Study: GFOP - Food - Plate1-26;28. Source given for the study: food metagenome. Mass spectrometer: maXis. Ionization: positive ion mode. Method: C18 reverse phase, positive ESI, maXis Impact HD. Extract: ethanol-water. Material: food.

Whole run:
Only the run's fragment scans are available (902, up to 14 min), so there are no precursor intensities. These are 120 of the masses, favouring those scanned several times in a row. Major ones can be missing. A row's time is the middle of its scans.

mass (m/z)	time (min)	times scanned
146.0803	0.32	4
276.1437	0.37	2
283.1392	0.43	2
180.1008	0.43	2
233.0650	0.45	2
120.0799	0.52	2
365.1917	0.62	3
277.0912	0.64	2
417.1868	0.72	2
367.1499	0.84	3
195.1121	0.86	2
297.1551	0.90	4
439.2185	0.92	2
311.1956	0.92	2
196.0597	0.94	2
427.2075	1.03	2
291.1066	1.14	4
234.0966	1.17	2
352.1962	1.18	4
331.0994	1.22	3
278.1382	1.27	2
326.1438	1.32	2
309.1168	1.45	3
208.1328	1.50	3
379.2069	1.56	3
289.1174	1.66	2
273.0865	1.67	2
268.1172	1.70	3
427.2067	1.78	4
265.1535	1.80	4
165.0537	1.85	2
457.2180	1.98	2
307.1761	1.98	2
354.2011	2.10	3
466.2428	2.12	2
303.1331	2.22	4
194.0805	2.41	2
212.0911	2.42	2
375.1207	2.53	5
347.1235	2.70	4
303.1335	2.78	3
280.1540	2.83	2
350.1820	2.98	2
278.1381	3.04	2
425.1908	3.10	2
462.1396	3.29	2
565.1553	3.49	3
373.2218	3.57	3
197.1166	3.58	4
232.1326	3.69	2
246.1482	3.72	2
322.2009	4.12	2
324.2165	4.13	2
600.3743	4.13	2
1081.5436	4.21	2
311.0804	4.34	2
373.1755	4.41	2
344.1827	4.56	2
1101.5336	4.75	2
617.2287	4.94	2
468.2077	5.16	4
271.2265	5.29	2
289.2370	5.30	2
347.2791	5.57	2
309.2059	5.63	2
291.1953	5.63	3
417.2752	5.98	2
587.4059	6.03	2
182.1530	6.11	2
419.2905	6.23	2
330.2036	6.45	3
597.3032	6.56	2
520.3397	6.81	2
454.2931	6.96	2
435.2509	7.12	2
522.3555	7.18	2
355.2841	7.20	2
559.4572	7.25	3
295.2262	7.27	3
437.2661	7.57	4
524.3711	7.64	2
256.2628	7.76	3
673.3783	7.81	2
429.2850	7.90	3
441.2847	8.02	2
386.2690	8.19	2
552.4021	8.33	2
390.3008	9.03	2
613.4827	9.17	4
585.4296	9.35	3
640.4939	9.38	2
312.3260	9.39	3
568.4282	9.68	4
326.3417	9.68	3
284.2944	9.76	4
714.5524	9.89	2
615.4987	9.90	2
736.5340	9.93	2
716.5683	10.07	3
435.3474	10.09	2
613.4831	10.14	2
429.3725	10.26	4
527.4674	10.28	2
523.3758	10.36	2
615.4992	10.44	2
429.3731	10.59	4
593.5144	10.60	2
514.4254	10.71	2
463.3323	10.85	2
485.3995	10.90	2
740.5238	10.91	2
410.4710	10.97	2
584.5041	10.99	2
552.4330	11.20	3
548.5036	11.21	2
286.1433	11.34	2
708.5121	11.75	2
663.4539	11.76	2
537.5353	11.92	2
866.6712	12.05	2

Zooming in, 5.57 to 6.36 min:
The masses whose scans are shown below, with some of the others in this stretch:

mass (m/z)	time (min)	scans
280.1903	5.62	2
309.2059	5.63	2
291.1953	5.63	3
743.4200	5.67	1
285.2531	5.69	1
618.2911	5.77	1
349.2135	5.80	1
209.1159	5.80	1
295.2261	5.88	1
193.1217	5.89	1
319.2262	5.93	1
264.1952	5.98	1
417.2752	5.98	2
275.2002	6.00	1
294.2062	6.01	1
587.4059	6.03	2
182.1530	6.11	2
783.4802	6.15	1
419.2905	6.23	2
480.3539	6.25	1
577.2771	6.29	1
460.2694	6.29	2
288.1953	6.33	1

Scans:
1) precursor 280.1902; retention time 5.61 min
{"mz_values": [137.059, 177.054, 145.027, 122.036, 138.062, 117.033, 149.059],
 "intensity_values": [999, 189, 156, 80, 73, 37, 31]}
Composition C16H26NO3+; not identified further. Class: Phenols.
Peak assignments: 145.027 = C9H5O2+ | 137.059 = C8H9O2+ loss of C8H17NO

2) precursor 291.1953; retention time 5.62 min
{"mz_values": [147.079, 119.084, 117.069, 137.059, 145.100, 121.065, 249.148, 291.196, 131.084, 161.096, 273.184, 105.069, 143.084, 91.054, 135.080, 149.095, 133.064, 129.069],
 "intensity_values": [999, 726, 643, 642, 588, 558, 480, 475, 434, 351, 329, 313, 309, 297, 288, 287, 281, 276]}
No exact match. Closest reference: FA 18:4+1O, CCC=CCC1C(=O)C=CC1CCCCCCCC(=O)O ([M+H-H2O]+ 275.2006), shifted by +15.9949 (+O). Ion formula C18H27O3+. The link is tentative.
Peak assignments: 291.196 = precursor | 273.184 = C18H25O2+ loss of H2O | 161.096 = C11H13O+ loss of C7H14O2 | 149.095 = C10H13O+ loss of C8H14O2 | 147.079 = C10H11O+ loss of C8H16O2 | 145.100 = C11H13+ loss of C7H14O3 | 143.084 = C11H11+ loss of C7H16O3 | 137.059 = C8H9O2+ loss of C10H18O | 135.080 = C9H11O+ loss of C9H16O2 | 133.064 = C9H9O+ loss of C9H18O2 | 131.084 = C10H11+ loss of C8H16O3 | 129.069 = C10H9+ loss of C8H18O3 | 121.065 = C8H9O+ loss of C10H18O2 | 119.084 = C9H11+ loss of C9H16O3 | 117.069 = C9H9+ loss of C9H18O3 | 105.069 = C8H9+ loss of C10H18O3 | 91.054 = C7H7+

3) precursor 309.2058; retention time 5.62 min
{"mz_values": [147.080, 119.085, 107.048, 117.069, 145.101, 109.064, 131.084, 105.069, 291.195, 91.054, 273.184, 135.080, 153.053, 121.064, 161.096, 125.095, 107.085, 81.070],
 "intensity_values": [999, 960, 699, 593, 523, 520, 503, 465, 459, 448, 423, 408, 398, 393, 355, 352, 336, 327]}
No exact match. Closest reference: FA 18:4+1O, CCC=CCC1C(=O)C=CC1CCCCCCCC(=O)O ([M+H-H2O]+ 275.2006), shifted by +34.0055 (+H2O2). Ion formula C18H29O4+. Reads as two hydroxyls across a double bond. The formula is firmer than the structure.
Peak assignments: 273.184 = C18H25O2+ loss of 2 H2O | 147.080 = C10H11O+ loss of C8H18O3 | 145.101 = C11H13+ loss of C7H16O4 | 135.080 = C9H11O+ loss of C9H18O3 | 131.084 = C10H11+ loss of C8H18O4 | 121.064 = C8H9O+ loss of C10H20O3 | 119.085 = C9H11+ loss of C9H18O4 | 117.069 = C9H9+ loss of C9H20O4 | 109.064 = C7H9O+ | 107.085 = C8H11+ | 107.048 = C7H7O+ | 105.069 = C8H9+ | 91.054 = C7H7+ | 81.070 = C6H9+

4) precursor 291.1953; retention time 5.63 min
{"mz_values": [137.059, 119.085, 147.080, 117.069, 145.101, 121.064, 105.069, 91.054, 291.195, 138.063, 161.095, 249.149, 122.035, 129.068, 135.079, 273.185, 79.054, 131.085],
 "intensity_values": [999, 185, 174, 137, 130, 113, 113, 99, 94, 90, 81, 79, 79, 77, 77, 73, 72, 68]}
Composition C18H27O3+; not identified further.
Peak assignments: 291.195 = precursor | 273.185 = C18H25O2+ loss of H2O | 161.095 = C11H13O+ loss of C7H14O2 | 147.080 = C10H11O+ loss of C8H16O2 | 145.101 = C11H13+ loss of C7H14O3 | 137.059 = C8H9O2+ loss of C10H18O | 135.079 = C9H11O+ loss of C9H16O2 | 131.085 = C10H11+ loss of C8H16O3 | 129.068 = C10H9+ loss of C8H18O3 | 121.064 = C8H9O+ loss of C10H18O2 | 119.085 = C9H11+ loss of C9H16O3 | 117.069 = C9H9+ loss of C9H18O3 | 105.069 = C8H9+ loss of C10H18O3 | 91.054 = C7H7+ | 79.054 = C6H7+

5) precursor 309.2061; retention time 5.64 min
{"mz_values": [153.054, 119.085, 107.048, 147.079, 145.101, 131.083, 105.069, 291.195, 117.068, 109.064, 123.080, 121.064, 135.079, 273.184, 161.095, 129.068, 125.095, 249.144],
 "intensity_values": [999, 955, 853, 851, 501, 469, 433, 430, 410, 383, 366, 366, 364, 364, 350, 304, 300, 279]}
Composition C18H29O4+; not identified further.
Peak assignments: 291.195 = C18H27O3+ loss of H2O | 273.184 = C18H25O2+ loss of 2 H2O | 161.095 = C11H13O+ loss of C7H16O3 | 153.054 = C8H9O3+ loss of C10H20O | 147.079 = C10H11O+ loss of C8H18O3 | 145.101 = C11H13+ loss of C7H16O4 | 135.079 = C9H11O+ loss of C9H18O3 | 125.095 = C8H13O+ loss of C10H16O3 | 123.080 = C8H11O+ loss of C10H18O3 | 121.064 = C8H9O+ loss of C10H20O3 | 119.085 = C9H11+ loss of C9H18O4 | 109.064 = C7H9O+ | 107.048 = C7H7O+ | 105.069 = C8H9+

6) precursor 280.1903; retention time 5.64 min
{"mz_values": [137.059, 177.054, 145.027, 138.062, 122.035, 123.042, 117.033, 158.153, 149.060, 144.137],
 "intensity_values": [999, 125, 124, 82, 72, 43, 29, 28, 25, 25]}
Composition C16H26NO3+; not identified further. Class: Phenols.
Peak assignments: 145.027 = C9H5O2+ | 137.059 = C8H9O2+ loss of C8H17NO | 123.042 = C7H7O2+ loss of C9H19NO

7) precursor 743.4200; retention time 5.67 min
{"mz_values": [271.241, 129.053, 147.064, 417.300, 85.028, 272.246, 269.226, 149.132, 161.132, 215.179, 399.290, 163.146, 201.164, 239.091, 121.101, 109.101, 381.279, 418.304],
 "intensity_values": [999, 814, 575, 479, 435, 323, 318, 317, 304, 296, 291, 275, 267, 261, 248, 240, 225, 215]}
Likely formula C38H62O14 ([M+H]+, ion C38H63O14+). Class: Prenol lipids.
Peak assignments: 271.241 = C20H31+ | 269.226 = C20H29+ | 239.091 = C12H15O5+ | 215.179 = C16H23+ | 163.146 = C12H19+ | 161.132 = C12H17+ | 149.132 = C11H17+ | 147.064 = C6H11O4+ | 129.053 = C6H9O3+ | 121.101 = C9H13+ | 109.101 = C8H13+ | 85.028 = C4H5O2+

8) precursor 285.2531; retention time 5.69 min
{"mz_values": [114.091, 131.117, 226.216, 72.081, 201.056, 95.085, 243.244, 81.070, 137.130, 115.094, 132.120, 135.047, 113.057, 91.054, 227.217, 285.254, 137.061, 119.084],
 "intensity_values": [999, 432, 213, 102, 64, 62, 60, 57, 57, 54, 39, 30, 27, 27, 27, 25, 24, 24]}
Likely formula C16H32N2O2 ([M+H]+, ion C16H33N2O2+).
Candidates for C16H32N2O2 [M+H]+, with the chance of each: CCCCCCCCCC(=O)NCCCCNC(C)=O (in silico) (0.21) | something else (0.79)
Peak assignments: 285.254 = precursor | 226.216 = C14H28NO+ loss of C2H5NO | 131.117 = C6H15N2O+ loss of C10H18O | 114.091 = C6H12NO+ loss of C10H21NO | 95.085 = C7H11+ loss of C9H22N2O2 | 81.070 = C6H9+ | 72.081 = C4H10N+

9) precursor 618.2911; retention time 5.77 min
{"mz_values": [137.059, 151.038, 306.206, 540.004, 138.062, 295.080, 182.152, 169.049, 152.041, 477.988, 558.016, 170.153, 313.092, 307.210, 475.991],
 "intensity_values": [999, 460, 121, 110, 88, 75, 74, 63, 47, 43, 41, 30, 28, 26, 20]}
Likely formula C32H43NO11 ([M+H]+, ion C32H44NO11+). Class: Tannins.
Candidates for C32H43NO11 [M+H]+, with the chance of each: COc1cc(C(=O)OCC2OC(Oc3ccc(CNC(=O)CCCCC=CC(C)C)cc3OC)C(O)C(O)C2O)ccc1O (in silico) (0.21) | something else (0.79)
Peak assignments: 306.206 = C18H28NO3+ | 295.080 = C14H15O7+ | 182.152 = C11H20NO+ | 169.049 = C8H9O4+ | 151.038 = C8H7O3+ | 137.059 = C8H9O2+

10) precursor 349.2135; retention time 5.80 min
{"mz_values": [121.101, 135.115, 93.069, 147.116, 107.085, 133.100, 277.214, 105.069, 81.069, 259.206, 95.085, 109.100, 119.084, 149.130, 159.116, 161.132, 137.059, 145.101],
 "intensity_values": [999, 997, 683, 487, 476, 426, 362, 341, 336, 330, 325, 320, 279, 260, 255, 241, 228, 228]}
Small ions: 161.132 C12H17+, 159.116 C12H15+, 147.116 C11H15+, 145.101 C11H13+, 133.100 C10H13+, 121.101 C9H13+, 119.084 C9H11+, 109.100 C8H13+, 107.085 C8H11+, 105.069 C8H9+, 95.085 C7H11+, 93.069 C7H9+, 81.069 C6H9+.

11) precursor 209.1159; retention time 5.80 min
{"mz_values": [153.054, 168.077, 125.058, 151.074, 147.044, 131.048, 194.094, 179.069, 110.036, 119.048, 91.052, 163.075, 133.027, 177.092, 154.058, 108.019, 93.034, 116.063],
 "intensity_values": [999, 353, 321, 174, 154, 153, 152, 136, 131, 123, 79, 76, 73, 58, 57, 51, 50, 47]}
Likely formula C12H16O3 ([M+H]+, ion C12H17O3+). Class: Phenol ethers.
Candidates for C12H16O3 [M+H]+, with the chance of each: Elemicin, C=CCc1cc(OC)c(OC)c(OC)c1 (0.54) | gamma-Asarone, C=CCc1cc(OC)c(OC)cc1OC (0.20) | something else (0.26)
Peak assignments: 179.069 = C10H11O3+ loss of C2H6 | 168.077 = C9H12O3+• | 163.075 = C10H11O2+ loss of C2H6O | 153.054 = C8H9O3+ loss of C4H8 | 151.074 = C9H11O2+ loss of C3H6O | 147.044 = C9H7O2+ | 131.048 = C9H7O+ | 119.048 = C8H7O+ loss of C4H10O2 | 110.036 = C6H6O2+• | 93.034 = C6H5O+ loss of C6H12O2

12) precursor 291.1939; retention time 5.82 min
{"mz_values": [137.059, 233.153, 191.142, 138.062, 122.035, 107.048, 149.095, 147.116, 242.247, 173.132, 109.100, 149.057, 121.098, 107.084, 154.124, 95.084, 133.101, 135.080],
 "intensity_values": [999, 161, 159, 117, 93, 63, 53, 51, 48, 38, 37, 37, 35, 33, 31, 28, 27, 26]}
Likely formula C18H26O3 ([M+H]+, ion C18H27O3+). Class: Phenols.
Candidates for C18H26O3 [M+H]+, with the chance of each: 1-(4-hydroxy-3-methoxyphenyl)undec-4-en-3-one, CCCCCCC=CC(=O)CCc1ccc(O)c(OC)c1 (0.28) | 1-(4-hydroxy-3-methoxyphenyl)-9-methyldec-7-en-3-one, COc1cc(CCC(=O)CCCC=CC(C)C)ccc1O (0.04) | something else (0.68)
Peak assignments: 233.153 = C15H21O2+ loss of C3H6O | 191.142 = C13H19O+ loss of C5H8O2 | 149.095 = C10H13O+ loss of C8H14O2 | 147.116 = C11H15+ loss of C7H12O3 | 137.059 = C8H9O2+ loss of C10H18O | 107.048 = C7H7O+ loss of C11H20O2

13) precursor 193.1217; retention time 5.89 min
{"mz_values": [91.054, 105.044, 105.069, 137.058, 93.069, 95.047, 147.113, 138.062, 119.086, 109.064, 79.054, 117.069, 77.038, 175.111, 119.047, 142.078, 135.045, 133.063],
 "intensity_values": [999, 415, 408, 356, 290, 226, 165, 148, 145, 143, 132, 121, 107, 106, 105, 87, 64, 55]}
Composition C12H17O2+; not identified further. May be an in-source fragment.
Peak assignments: 175.111 = C12H15O+ loss of H2O | 119.086 = C9H11+ loss of C3H6O2 | 117.069 = C9H9+ loss of C3H8O2 | 109.064 = C7H9O+ loss of C5H8O | 105.069 = C8H9+ loss of C4H8O2 | 93.069 = C7H9+ loss of C5H8O2 | 91.054 = C7H7+ loss of C5H10O2 | 79.054 = C6H7+ loss of C6H10O2 | 77.038 = C6H5+ loss of C6H12O2

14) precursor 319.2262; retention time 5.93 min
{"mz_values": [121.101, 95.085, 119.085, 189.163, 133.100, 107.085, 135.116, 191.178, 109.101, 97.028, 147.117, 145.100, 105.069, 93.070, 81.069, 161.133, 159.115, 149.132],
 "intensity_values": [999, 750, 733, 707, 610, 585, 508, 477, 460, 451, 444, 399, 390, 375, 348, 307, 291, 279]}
Composition C20H31O3+; not identified further.
Peak assignments: 191.178 = C14H23+ loss of C6H8O3 | 189.163 = C14H21+ loss of C6H10O3 | 159.115 = C12H15+ loss of C8H16O3 | 149.132 = C11H17+ loss of C9H14O3 | 147.117 = C11H15+ loss of C9H16O3 | 145.100 = C11H13+ loss of C9H18O3 | 135.116 = C10H15+ loss of C10H16O3 | 133.100 = C10H13+ loss of C10H18O3 | 121.101 = C9H13+ loss of C11H18O3 | 119.085 = C9H11+ | 109.101 = C8H13+ | 107.085 = C8H11+ | 105.069 = C8H9+ | 97.028 = C5H5O2+ | 95.085 = C7H11+ | 93.070 = C7H9+ | 81.069 = C6H9+

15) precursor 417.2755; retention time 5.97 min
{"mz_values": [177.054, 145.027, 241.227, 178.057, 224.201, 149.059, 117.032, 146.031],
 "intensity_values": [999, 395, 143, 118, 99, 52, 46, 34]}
Likely formula C24H36N2O4 ([M+H]+, ion C24H37N2O4+).
Candidates for C24H36N2O4 [M+H]+, with the chance of each: C=CCCCCCCCC(=O)NCCCCNC(=O)C=Cc1ccc(O)c(OC)c1 (in silico) (0.20) | something else (0.80)
Peak assignments: 241.227 = C14H29N2O+ loss of C10H8O3 | 177.054 = C10H9O3+ | 149.059 = C9H9O2+ | 145.027 = C9H5O2+ | 117.032 = C8H5O+

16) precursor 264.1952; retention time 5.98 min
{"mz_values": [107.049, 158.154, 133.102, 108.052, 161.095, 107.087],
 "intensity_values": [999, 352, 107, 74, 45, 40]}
Best ion formula, uncertain: C16H26NO2+.
Peak assignments: 161.095 = C11H13O+ loss of C5H13NO | 107.049 = C7H7O+ loss of C9H19NO

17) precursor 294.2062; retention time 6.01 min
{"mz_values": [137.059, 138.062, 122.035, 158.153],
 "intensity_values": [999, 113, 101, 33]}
Composition C17H28NO3+; not identified further. Class: Phenols.
Peak assignments: 137.059 = C8H9O2+ loss of C9H19NO | 122.035 = C7H6O2+•

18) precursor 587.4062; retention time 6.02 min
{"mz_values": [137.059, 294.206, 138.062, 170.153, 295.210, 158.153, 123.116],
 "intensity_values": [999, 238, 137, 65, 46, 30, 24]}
Composition C34H55N2O6+; not identified further.
Peak assignments: 170.153 = C10H20NO+ | 137.059 = C8H9O2+

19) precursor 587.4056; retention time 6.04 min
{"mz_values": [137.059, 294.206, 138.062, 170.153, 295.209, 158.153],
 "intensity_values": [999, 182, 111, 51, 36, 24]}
Composition C34H55N2O6+; not identified further.
Peak assignments: 294.206 = C17H28NO3+ | 170.153 = C10H20NO+ | 137.059 = C8H9O2+

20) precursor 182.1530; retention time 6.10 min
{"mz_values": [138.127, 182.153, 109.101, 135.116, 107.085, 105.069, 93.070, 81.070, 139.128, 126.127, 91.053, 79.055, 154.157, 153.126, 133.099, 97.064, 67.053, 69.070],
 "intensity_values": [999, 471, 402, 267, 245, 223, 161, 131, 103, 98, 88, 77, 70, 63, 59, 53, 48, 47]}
Composition C11H20NO+; not identified further.
Peak assignments: 182.153 = precursor | 153.126 = C10H17O+ loss of CH3N | 138.127 = C9H16N+ loss of C2H4O | 135.116 = C10H15+ loss of CH5NO | 126.127 = C8H16N+ loss of C3H4O | 109.101 = C8H13+ loss of C3H7NO | 107.085 = C8H11+ loss of C3H9NO | 105.069 = C8H9+ | 97.064 = C6H9O+ loss of C5H11N | 93.070 = C7H9+ loss of C4H11NO | 91.053 = C7H7+ | 81.070 = C6H9+ loss of C5H11NO | 69.070 = C5H9+ loss of C6H11NO | 67.053 = C5H7+ loss of C6H13NO

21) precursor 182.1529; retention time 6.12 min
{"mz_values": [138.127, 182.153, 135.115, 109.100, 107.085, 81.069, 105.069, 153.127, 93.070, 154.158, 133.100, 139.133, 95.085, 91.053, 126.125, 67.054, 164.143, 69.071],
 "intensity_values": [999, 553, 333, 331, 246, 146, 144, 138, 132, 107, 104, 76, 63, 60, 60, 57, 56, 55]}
Composition C11H20NO+; not identified further.
Peak assignments: 182.153 = precursor | 164.143 = C11H18N+ loss of H2O | 154.158 = C10H20N+ loss of CO | 153.127 = C10H17O+ loss of CH3N | 138.127 = C9H16N+ loss of C2H4O | 133.100 = C10H13+ | 109.100 = C8H13+ loss of C3H7NO | 107.085 = C8H11+ loss of C3H9NO | 105.069 = C8H9+ | 95.085 = C7H11+ loss of C4H9NO | 93.070 = C7H9+ loss of C4H11NO | 91.053 = C7H7+ | 81.069 = C6H9+ loss of C5H11NO | 67.054 = C5H7+ loss of C6H13NO

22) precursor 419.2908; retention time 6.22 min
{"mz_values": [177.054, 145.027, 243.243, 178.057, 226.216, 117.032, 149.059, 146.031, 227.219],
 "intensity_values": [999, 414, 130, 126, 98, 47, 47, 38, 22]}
Likely formula C24H38N2O4 ([M+H]+, ion C24H39N2O4+).
Peak assignments: 226.216 = C14H28NO+ loss of C10H11NO3 | 177.054 = C10H9O3+ | 149.059 = C9H9O2+ | 145.027 = C9H5O2+ | 117.032 = C8H5O+

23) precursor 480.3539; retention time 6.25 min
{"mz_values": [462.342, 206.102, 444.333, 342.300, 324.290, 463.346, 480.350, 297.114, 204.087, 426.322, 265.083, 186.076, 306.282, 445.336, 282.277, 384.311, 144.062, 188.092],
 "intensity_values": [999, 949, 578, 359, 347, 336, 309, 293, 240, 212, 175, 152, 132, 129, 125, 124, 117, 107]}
Likely formula C24H49NO8 ([M+H]+, ion C24H50NO8+).
Peak assignments: 480.350 = precursor | 462.342 = C24H48NO7+ loss of H2O | 282.277 = C18H36NO+ loss of C6H14O7 | 206.102 = C8H16NO5+ | 204.087 = C8H14NO5+ | 186.076 = C8H12NO4+

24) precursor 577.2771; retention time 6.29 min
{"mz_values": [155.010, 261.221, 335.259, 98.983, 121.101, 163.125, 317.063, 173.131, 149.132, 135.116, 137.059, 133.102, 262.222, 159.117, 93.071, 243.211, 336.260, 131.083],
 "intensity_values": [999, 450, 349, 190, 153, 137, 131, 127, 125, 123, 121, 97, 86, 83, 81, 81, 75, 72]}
Best ion formula, uncertain: C27H46O11P+.
Peak assignments: 317.063 = C16H13O7+ | 261.221 = C18H29O+ | 173.131 = C13H17+ | 155.010 = C3H8O5P+ | 149.132 = C11H17+ | 137.059 = C8H9O2+ | 135.116 = C10H15+ | 121.101 = C9H13+ | 98.983 = H4O4P+

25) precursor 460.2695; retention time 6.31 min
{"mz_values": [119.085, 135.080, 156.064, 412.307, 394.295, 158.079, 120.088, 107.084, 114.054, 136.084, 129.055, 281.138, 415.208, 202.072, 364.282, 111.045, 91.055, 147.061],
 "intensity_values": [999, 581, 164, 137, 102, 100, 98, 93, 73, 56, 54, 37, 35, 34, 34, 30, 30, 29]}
Best ion formula, uncertain: C26H38NO6+. A better scan would help confirm this.
Peak assignments: 156.064 = C7H10NO3+ | 135.080 = C9H11O+ | 129.055 = C6H9O3+ | 119.085 = C9H11+ | 107.084 = C8H11+

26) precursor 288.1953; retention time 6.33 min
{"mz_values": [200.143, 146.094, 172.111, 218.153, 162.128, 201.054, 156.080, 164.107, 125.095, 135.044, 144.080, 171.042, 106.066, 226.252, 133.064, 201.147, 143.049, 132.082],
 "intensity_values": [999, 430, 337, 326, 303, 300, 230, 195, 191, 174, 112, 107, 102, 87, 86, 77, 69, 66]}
Small ions: 172.111 C12H14N+, 164.107 C10H14NO+, 156.080 C11H10N+, 144.080 C10H10N+, 125.095 C8H13O+.

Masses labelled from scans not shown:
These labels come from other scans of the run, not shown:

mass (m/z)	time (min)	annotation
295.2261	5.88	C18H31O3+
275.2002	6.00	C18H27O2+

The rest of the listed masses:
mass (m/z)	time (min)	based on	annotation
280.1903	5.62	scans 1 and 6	C16H26NO3+
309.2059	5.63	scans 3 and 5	C18H29O4+
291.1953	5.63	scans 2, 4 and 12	probably C18H26O3 [M+H]+
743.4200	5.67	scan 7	probably C38H62O14 [M+H]+
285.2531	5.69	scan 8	probably C16H32N2O2 [M+H]+
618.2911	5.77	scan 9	probably C32H43NO11 [M+H]+
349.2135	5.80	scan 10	no label
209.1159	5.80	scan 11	probably C12H16O3 [M+H]+
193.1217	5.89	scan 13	probably C12H17O2+
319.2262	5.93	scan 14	C20H31O3+
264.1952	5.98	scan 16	tentatively C16H26NO2+
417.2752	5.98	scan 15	probably C24H36N2O4 [M+H]+
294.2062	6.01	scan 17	C17H28NO3+
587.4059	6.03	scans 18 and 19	C34H55N2O6+
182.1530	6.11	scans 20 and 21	C11H20NO+
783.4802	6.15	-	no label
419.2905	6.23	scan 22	probably C24H38N2O4 [M+H]+
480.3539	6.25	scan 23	probably C24H49NO8 [M+H]+
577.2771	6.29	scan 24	tentatively C27H46O11P+
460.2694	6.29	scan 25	tentatively C26H38NO6+
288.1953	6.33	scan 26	no label